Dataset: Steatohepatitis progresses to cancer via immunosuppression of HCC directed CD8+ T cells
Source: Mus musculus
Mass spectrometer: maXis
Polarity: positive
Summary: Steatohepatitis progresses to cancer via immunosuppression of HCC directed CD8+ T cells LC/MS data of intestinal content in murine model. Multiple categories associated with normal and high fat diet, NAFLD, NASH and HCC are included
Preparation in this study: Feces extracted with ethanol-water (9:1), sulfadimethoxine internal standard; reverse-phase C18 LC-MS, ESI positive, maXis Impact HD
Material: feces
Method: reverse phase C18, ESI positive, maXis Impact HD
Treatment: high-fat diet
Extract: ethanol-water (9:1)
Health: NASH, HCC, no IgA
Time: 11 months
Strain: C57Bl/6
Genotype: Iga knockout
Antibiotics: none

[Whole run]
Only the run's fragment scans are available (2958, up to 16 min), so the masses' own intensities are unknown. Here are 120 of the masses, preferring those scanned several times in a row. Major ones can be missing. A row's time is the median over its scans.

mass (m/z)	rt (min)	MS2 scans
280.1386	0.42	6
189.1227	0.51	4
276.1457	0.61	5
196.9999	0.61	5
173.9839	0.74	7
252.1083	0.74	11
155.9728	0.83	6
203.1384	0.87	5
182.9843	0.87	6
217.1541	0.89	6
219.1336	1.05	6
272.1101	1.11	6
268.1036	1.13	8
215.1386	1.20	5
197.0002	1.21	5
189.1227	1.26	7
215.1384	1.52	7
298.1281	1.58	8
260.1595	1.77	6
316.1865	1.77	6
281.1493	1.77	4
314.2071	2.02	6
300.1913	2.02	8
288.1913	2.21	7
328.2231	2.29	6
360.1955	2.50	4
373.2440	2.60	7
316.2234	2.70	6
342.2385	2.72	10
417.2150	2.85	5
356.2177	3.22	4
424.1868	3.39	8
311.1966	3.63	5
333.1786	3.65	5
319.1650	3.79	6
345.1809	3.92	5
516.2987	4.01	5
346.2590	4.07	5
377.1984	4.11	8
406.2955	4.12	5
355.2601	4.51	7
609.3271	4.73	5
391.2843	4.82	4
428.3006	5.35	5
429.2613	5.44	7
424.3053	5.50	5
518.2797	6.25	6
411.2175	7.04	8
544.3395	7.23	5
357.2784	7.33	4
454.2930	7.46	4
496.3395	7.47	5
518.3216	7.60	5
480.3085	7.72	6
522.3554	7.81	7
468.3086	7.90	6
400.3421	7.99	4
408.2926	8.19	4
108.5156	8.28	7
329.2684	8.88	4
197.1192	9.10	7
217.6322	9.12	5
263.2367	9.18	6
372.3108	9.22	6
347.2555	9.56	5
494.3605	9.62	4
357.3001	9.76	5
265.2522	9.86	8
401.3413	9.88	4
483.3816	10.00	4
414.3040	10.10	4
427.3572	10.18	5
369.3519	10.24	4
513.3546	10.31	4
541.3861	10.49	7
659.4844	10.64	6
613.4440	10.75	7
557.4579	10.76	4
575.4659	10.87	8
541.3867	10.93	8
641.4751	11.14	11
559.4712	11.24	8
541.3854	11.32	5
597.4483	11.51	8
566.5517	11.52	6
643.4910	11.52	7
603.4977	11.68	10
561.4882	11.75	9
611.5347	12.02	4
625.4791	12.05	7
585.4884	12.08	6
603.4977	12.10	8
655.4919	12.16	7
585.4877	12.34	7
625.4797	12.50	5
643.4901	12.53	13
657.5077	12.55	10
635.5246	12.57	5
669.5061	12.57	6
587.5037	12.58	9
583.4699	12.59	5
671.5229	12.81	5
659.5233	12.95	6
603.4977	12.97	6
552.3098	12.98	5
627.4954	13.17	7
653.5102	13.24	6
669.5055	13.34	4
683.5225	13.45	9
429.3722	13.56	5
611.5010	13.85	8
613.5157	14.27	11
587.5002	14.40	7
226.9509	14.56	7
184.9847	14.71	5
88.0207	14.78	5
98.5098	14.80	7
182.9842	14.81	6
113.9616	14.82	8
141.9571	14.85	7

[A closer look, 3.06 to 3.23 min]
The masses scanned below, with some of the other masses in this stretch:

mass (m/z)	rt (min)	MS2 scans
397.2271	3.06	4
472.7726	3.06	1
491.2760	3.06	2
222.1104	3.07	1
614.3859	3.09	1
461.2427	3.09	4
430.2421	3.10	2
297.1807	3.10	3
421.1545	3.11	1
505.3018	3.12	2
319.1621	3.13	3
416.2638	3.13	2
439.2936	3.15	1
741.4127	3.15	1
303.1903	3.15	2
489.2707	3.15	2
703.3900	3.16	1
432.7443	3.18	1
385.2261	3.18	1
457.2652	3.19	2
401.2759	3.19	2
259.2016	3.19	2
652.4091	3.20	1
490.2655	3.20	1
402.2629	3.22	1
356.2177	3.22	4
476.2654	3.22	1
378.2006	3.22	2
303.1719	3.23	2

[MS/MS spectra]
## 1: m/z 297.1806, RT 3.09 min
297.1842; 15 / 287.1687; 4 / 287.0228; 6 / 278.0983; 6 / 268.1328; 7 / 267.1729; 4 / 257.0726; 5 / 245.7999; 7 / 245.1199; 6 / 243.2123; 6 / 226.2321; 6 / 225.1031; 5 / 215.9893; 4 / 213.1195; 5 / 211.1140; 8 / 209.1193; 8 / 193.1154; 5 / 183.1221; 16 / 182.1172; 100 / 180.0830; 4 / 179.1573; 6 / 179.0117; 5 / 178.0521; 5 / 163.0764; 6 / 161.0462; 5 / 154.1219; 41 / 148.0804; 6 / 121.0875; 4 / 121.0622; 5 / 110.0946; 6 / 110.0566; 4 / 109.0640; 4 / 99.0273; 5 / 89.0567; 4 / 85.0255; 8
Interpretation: Ion C15H25N2O4+, likely [M+H]+ of C15H24N2O4; structure open.
Peak assignments:
- 182.1172: C10H16NO2+
- 154.1219: C9H16NO+
- 109.0640: C7H9O+

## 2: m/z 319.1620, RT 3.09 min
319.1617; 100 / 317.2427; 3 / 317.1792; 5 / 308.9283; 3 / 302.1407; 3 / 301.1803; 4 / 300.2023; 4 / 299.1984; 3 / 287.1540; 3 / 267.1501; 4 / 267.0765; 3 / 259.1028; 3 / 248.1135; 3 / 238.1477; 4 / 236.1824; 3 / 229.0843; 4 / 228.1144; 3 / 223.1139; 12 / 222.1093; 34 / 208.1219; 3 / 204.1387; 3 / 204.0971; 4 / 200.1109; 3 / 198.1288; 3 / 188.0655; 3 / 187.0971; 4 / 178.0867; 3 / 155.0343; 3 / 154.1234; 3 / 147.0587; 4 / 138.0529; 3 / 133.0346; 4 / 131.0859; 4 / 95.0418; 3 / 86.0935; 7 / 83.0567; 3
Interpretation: Appears at about the same time as scan 1, and the two masses fit one molecule, C15H24N2O4, as [M+H]+ there and [M+Na]+ here. That would make the ion C15H24N2NaO4+.

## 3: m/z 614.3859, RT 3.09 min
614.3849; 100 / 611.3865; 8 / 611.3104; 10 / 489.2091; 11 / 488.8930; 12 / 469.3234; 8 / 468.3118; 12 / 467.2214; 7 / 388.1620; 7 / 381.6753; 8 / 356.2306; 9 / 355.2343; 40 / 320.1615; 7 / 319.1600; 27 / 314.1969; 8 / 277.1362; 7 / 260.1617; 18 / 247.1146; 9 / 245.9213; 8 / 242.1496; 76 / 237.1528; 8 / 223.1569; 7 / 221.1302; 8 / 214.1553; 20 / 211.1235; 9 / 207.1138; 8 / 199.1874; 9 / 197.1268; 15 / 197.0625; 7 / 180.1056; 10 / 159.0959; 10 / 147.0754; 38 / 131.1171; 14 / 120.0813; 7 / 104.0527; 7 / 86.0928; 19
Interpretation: Tentative composition C28H52N7O8+.
Peak assignments:
- 614.3849: C28H52N7O8+ precursor
- 468.3118: C18H42N7O7+
- 356.2306: C18H32N2O5+•
- 319.1600: C12H23N4O6+
- 314.1969: C17H24N5O+
- 260.1617: C12H18N7+
- 247.1146: C7H15N6O4+
- 242.1496: C11H20N3O3+
- 197.1268: C10H17N2O2+
- 147.0754: C5H11N2O3+
- 131.1171: C6H15N2O+
- 120.0813: C8H10N+
Chance of each structure for C28H51N7O8 [M+H]+:
- 11% CCC(C)C(NC(=O)C(NC(=O)C(C)NC(=O)C(C)N)C(C)C)C(=O)NC(CCC(N)=O)C(=O)NC(CC(C)C)C(=O)O
- 89% not listed

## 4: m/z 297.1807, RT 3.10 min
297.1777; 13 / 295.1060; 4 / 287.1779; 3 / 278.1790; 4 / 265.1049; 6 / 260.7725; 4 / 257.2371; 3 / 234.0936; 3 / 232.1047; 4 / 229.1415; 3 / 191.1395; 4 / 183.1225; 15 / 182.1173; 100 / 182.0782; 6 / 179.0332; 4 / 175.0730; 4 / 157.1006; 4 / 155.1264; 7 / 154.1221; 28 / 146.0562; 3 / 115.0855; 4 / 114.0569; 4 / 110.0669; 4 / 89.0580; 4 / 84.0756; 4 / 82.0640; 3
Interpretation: Ion C15H25N2O4+, likely [M+H]+ of C15H24N2O4; structure open.
Peak assignments:
- 297.1777: C15H25N2O4+ precursor
- 182.1173: C10H16NO2+
- 154.1221: C9H16NO+
- 115.0855: C5H11N2O+

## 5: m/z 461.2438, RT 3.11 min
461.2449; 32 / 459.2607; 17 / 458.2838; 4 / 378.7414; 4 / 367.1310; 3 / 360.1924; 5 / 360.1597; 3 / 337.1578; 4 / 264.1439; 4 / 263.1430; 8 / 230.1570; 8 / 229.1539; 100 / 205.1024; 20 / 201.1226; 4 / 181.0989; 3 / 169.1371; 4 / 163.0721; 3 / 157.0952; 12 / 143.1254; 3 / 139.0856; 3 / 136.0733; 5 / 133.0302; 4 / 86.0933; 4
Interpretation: Ion C20H37N4O6S+, likely [M+H]+ of C20H36N4O6S; structure open.
Peak assignments:
- 461.2449: C20H37N4O6S+ precursor
- 337.1578: C17H25N2O3S+
- 229.1539: C11H21N2O3+
- 201.1226: C9H17N2O3+
Chance of each structure for C20H36N4O6S [M+H]+:
- 8% CCC(C)C(NC(=O)C1CCCN1C(=O)C(CCSC)NC(=O)C(N)C(C)O)C(=O)O (in silico)
- 3% CSCCC(NC(=O)C(N)C(C)O)C(=O)N1CCCC1C(=O)NC(CC(C)C)C(=O)O (in silico)
- 89% not listed

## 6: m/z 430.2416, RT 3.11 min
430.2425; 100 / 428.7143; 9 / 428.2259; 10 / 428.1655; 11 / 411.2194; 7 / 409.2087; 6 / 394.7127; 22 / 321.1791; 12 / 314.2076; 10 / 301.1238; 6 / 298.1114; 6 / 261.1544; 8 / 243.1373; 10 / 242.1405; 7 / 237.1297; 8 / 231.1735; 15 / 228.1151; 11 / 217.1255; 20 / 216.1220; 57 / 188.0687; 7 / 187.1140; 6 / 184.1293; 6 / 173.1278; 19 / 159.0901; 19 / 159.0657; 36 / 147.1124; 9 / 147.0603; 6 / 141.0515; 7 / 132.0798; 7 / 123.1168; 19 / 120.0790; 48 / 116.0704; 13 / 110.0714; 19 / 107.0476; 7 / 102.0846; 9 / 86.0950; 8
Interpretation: Tentative composition C21H36NO8+. A better scan would help confirm this.

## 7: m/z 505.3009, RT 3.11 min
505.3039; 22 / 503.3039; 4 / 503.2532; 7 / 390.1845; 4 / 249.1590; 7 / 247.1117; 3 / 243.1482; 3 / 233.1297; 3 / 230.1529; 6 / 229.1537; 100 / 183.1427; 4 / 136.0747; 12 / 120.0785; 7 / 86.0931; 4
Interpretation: Tentatively CCC(C)C(NC(=O)C1CCCN1C(=O)C(NC(=O)C(N)Cc1ccc(O)cc1)C(C)CC)C(=O)O or a related isomer (C26H40N4O6, [M+H]+).
Peak assignments:
- 505.3039: C26H41N4O6+ precursor
- 249.1590: C14H21N2O2+
- 230.1529: C15H20NO+
- 229.1537: C11H21N2O3+
- 136.0747: C8H10NO+
Chance of each structure for C26H40N4O6 [M+H]+:
- 12% CCC(C)C(NC(=O)C1CCCN1C(=O)C(NC(=O)C(N)Cc1ccc(O)cc1)C(C)CC)C(=O)O
- 88% not listed

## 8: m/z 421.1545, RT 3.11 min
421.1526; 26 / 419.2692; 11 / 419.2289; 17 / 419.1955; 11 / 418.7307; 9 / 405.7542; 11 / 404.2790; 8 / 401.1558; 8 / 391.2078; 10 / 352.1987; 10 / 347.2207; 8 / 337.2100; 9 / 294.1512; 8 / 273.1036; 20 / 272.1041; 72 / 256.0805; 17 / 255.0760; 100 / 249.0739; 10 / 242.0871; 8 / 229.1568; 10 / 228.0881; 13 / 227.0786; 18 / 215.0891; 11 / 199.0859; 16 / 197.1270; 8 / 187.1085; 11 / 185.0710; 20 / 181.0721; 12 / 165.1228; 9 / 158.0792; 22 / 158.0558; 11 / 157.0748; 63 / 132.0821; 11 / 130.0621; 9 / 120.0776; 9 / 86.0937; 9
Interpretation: Tentative composition C19H25N4O5S+. A better scan would help confirm this.
Peak assignments:
- 421.1526: C19H25N4O5S+ precursor
- 294.1512: C16H24NO2S+
- 273.1036: C15H17N2OS+
- 272.1041: C11H18N3O3S+
- 249.0739: C13H13O5+
- 227.0786: C10H13NO5+•
- 197.1270: C10H17N2O2+
- 185.0710: C11H9N2O+
- 181.0721: C7H9N4O2+
- 165.1228: C6H17N2O3+
- 158.0558: C5H8N3O3+
- 157.0748: C10H9N2+

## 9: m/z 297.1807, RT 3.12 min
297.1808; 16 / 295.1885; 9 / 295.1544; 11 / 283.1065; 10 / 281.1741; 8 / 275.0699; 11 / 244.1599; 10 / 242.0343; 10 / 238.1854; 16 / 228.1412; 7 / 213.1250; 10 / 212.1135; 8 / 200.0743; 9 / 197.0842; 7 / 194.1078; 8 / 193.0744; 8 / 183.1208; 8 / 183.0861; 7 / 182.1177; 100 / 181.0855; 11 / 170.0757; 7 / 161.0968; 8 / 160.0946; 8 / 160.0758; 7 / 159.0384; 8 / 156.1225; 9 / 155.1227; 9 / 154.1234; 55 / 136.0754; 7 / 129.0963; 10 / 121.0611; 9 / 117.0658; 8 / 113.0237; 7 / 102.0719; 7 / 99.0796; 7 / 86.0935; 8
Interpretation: Ion C15H25N2O4+, likely [M+H]+ of C15H24N2O4; structure open.

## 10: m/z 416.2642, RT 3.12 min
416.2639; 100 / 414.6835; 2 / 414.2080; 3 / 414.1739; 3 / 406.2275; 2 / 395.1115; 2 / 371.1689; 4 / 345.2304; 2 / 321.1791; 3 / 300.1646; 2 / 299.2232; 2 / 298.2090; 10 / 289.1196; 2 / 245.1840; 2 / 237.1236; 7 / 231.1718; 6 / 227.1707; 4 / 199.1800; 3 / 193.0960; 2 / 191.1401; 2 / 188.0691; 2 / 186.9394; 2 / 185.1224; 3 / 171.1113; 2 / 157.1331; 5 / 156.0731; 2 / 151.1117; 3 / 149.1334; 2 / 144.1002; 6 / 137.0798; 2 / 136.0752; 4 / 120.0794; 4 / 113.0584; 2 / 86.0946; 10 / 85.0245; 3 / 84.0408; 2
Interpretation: Low-mass fragments fit 157.1331 C8H17N2O+, 151.1117 C10H15O+, 120.0794 C8H10N+. Often a marker: 120.0794 (phenylalanine immonium); isomers are possible.

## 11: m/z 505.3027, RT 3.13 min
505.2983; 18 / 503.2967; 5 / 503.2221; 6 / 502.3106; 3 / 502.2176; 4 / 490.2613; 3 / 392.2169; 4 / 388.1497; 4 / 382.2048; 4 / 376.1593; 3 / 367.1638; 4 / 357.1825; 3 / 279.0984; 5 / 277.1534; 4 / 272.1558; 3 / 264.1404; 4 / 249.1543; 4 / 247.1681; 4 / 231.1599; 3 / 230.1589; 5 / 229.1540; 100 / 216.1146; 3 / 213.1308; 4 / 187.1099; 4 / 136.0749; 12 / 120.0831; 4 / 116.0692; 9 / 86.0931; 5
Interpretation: Ion C26H41N4O6+, likely [M+H]+ of C26H40N4O6; structure open. A better scan would help confirm this.
Peak assignments:
- 505.2983: C26H41N4O6+ precursor
- 277.1534: C15H21N2O3+
- 249.1543: C9H21N4O4+
- 229.1540: C11H21N2O3+
- 136.0749: C8H10NO+

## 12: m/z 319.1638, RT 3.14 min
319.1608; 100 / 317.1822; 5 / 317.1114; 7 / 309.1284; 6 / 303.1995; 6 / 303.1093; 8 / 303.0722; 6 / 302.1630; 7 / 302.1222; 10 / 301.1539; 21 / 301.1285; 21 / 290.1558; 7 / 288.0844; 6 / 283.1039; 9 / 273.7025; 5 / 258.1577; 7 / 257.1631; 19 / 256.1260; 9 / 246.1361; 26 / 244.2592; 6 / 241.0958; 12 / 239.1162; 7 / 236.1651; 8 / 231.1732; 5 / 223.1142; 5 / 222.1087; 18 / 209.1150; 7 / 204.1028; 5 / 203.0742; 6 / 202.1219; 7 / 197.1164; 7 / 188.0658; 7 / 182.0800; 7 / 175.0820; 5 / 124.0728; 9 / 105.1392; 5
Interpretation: Appears at about the same time as scan 1, and the two masses fit one molecule, C15H24N2O4, as [M+H]+ there and [M+Na]+ here. Going by this scan only: Formula candidates: C17H23N2O4+, score 0.65. If right, neutral C17H22N2O4, [M+H]+. If C17H23N2O4+: assigned ions: 301.1539 C17H21N2O3+, 257.1631 C16H21N2O+, 241.0958 C14H13N2O2+, 239.1162 C15H15N2O+, 231.1732 C16H23O+, 202.1219 C13H16NO+, 197.1164 C11H17O3+, 182.0800 C9H12NO3+.

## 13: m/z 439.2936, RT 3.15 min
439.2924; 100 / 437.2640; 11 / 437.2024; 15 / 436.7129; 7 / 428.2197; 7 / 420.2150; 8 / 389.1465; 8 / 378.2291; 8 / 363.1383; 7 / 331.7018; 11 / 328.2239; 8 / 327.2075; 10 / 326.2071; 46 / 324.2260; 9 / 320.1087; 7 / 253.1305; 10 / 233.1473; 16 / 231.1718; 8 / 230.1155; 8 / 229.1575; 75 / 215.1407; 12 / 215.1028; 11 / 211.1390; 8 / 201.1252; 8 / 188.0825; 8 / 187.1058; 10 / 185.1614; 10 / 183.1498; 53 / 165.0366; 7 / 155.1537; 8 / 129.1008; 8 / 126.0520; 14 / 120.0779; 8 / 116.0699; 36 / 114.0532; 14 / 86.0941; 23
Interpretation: Ion C22H39N4O5+, likely [M+H]+ of C22H38N4O5; structure open. A better scan would help confirm this.
Peak assignments:
- 439.2924: C22H39N4O5+ precursor
- 326.2071: C16H28N3O4+
- 324.2260: C17H30N3O3+
- 253.1305: C13H19NO4+•
- 231.1718: C14H21N3+•
- 229.1575: C16H21O+
- 215.1407: C13H17N3+•
- 215.1028: C9H15N2O4+
- 211.1390: C6H19N4O4+
- 201.1252: C12H15N3+•
- 188.0825: C12H12O2+•
- 155.1537: C9H19N2+
- 129.1008: C6H13N2O+
- 116.0699: C5H10NO2+
Chance of each structure for C22H38N4O5 [M+H]+:
- 5% CCC(C)C(N)C(=O)N1CCCC1C(=O)NC(CC(C)C)C(=O)N1CCCC1C(=O)O (in silico)
- 4% CC(C)CC(N)C(=O)N1CCCC1C(=O)NC(CC(C)C)C(=O)N1CCCC1C(=O)O (in silico)
- 3% CCC(C)C(NC(=O)C1CCCN1C(=O)C(N)CC(C)C)C(=O)N1CCCC1C(=O)O (in silico)
- 88% not listed

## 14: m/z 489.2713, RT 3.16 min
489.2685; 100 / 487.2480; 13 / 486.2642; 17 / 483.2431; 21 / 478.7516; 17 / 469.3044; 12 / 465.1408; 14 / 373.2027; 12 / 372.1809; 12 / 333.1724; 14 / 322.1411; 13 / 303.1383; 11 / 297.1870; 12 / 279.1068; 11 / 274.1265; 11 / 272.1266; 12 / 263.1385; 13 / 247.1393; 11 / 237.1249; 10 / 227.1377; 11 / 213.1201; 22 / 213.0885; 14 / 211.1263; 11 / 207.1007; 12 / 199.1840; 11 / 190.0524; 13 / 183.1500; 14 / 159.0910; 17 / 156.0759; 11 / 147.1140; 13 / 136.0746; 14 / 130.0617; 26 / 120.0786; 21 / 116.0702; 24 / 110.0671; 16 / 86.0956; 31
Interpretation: Tentative composition C25H37N4O6+. The call may need more than this one scan.
Peak assignments:
- 489.2685: C25H37N4O6+ precursor
- 373.2027: C23H25N4O+
- 372.1809: C21H26NO5+
- 333.1724: C22H23NO2+•
- 322.1411: C17H22O6+•
- 279.1068: C12H15N4O4+
- 274.1265: C12H20NO6+
- 272.1266: C16H18NO3+
- 263.1385: C14H19N2O3+
- 247.1393: C9H19N4O4+
- 237.1249: C15H15N3+•
- 227.1377: C11H19N2O3+
- 213.0885: C12H11N3O+•
- 207.1007: C12H15O3+
- 159.0910: C10H11N2+
- 156.0759: C6H10N3O2+
- 136.0746: C8H10NO+
- 116.0702: C5H10NO2+
- 86.0956: C5H12N+
Chance of each structure for C25H36N4O6 [M+H]+:
- 5% CC(C)CC(N)C(=O)N1CCCC1C(=O)N1CCCC1C(=O)NC(Cc1ccc(O)cc1)C(=O)O (in silico)
- 5% CCC(C)C(N)C(=O)N1CCCC1C(=O)N1CCCC1C(=O)NC(Cc1ccc(O)cc1)C(=O)O (in silico)
- 90% not listed

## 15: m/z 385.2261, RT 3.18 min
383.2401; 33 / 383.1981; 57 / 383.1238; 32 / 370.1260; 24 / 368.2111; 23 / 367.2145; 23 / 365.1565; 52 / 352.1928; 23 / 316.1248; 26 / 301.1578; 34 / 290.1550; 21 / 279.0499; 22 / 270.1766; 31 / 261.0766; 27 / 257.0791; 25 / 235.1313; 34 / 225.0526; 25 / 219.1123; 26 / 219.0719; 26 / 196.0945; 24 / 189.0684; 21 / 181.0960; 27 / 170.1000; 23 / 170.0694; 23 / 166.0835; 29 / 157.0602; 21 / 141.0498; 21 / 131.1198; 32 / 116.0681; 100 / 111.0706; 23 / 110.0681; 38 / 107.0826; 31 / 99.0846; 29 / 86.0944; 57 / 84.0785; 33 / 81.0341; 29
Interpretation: Losses from the precursor: H2O to 367.2145. Low-mass fragments fit 157.0602 C6H9N2O3+.

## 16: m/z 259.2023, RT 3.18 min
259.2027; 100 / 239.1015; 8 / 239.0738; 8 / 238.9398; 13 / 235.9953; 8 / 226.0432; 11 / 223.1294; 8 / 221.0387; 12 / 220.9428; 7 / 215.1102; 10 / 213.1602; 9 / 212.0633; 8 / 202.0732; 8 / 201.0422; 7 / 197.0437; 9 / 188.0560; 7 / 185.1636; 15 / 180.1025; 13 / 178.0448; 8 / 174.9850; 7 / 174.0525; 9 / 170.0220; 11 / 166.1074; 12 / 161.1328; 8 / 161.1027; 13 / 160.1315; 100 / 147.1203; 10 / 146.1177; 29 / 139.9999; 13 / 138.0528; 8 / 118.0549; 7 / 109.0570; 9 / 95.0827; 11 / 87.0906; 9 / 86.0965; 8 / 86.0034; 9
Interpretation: Low-mass fragments fit 146.1177 C7H16NO2+, 87.0906 C4H11N2+, 86.0965 C5H12N+.

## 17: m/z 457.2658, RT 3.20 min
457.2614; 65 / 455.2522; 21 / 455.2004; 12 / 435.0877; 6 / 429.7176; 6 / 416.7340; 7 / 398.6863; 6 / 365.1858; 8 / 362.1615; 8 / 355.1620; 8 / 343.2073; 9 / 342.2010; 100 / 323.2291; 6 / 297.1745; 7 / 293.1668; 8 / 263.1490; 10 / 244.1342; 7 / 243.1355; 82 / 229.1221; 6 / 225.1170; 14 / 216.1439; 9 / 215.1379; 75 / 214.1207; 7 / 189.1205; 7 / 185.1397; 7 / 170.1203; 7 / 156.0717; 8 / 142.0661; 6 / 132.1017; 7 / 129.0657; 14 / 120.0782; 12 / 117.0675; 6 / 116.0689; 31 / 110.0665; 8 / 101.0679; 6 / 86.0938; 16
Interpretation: Tentative composition C21H37N4O7+.
Peak assignments:
- 457.2614: C21H37N4O7+ precursor
- 342.2010: C16H28N3O5+
- 297.1745: C10H25N4O6+
- 243.1355: C14H17N3O+•
- 229.1221: C15H17O2+
- 215.1379: C10H19N2O3+
- 185.1397: C8H17N4O+
- 132.1017: C6H14NO2+
- 129.0657: C5H9N2O2+

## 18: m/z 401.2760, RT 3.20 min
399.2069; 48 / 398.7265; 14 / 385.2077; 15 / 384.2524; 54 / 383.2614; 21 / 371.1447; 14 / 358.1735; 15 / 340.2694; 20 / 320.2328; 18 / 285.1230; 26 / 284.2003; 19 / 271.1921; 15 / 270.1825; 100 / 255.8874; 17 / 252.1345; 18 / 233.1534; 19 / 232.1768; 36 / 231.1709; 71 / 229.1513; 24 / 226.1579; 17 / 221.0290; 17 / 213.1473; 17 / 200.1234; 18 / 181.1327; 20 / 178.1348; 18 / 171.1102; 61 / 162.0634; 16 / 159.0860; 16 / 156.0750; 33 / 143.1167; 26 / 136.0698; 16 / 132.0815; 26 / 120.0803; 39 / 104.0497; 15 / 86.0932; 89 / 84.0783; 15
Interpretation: Composition C19H37N4O5+; not identified further. A better scan would help confirm this.

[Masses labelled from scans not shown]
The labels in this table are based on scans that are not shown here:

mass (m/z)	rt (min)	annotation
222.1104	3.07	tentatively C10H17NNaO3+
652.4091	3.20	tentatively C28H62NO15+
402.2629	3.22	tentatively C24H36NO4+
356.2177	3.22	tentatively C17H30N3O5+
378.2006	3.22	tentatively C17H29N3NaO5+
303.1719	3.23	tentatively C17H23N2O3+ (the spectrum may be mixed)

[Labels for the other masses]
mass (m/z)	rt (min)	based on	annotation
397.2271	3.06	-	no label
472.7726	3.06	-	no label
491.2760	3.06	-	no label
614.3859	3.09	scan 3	tentatively C28H52N7O8+
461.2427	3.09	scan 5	probably C20H36N4O6S [M+H]+
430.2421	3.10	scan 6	tentatively C21H36NO8+
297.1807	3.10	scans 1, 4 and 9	probably C15H24N2O4 [M+H]+
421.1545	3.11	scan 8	tentatively C19H25N4O5S+
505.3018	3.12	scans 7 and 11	tentatively CCC(C)C(NC(=O)C1CCCN1C(=O)C(NC(=O)C(N)Cc1ccc(O)cc1)C(C)CC)C(=O)O or an isomer, C26H40N4O6 [M+H]+
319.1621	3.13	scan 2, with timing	probably [M+Na]+ of the molecule that gives 297.1807 (C15H24N2O4)
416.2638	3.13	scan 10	no label
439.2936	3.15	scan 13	probably C22H38N4O5 [M+H]+
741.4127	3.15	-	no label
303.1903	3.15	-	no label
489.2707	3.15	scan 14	tentatively C25H37N4O6+
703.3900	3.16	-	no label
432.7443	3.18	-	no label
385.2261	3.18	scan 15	no label
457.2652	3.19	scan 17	tentatively C21H37N4O7+
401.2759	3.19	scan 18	probably C19H37N4O5+
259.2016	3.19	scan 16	no label
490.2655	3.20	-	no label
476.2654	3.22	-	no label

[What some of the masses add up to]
- At 3.10 min, 2 masses probably come from one molecule, C15H24N2O4: 297.1807 [M+H]+ and 319.1621 [M+Na]+.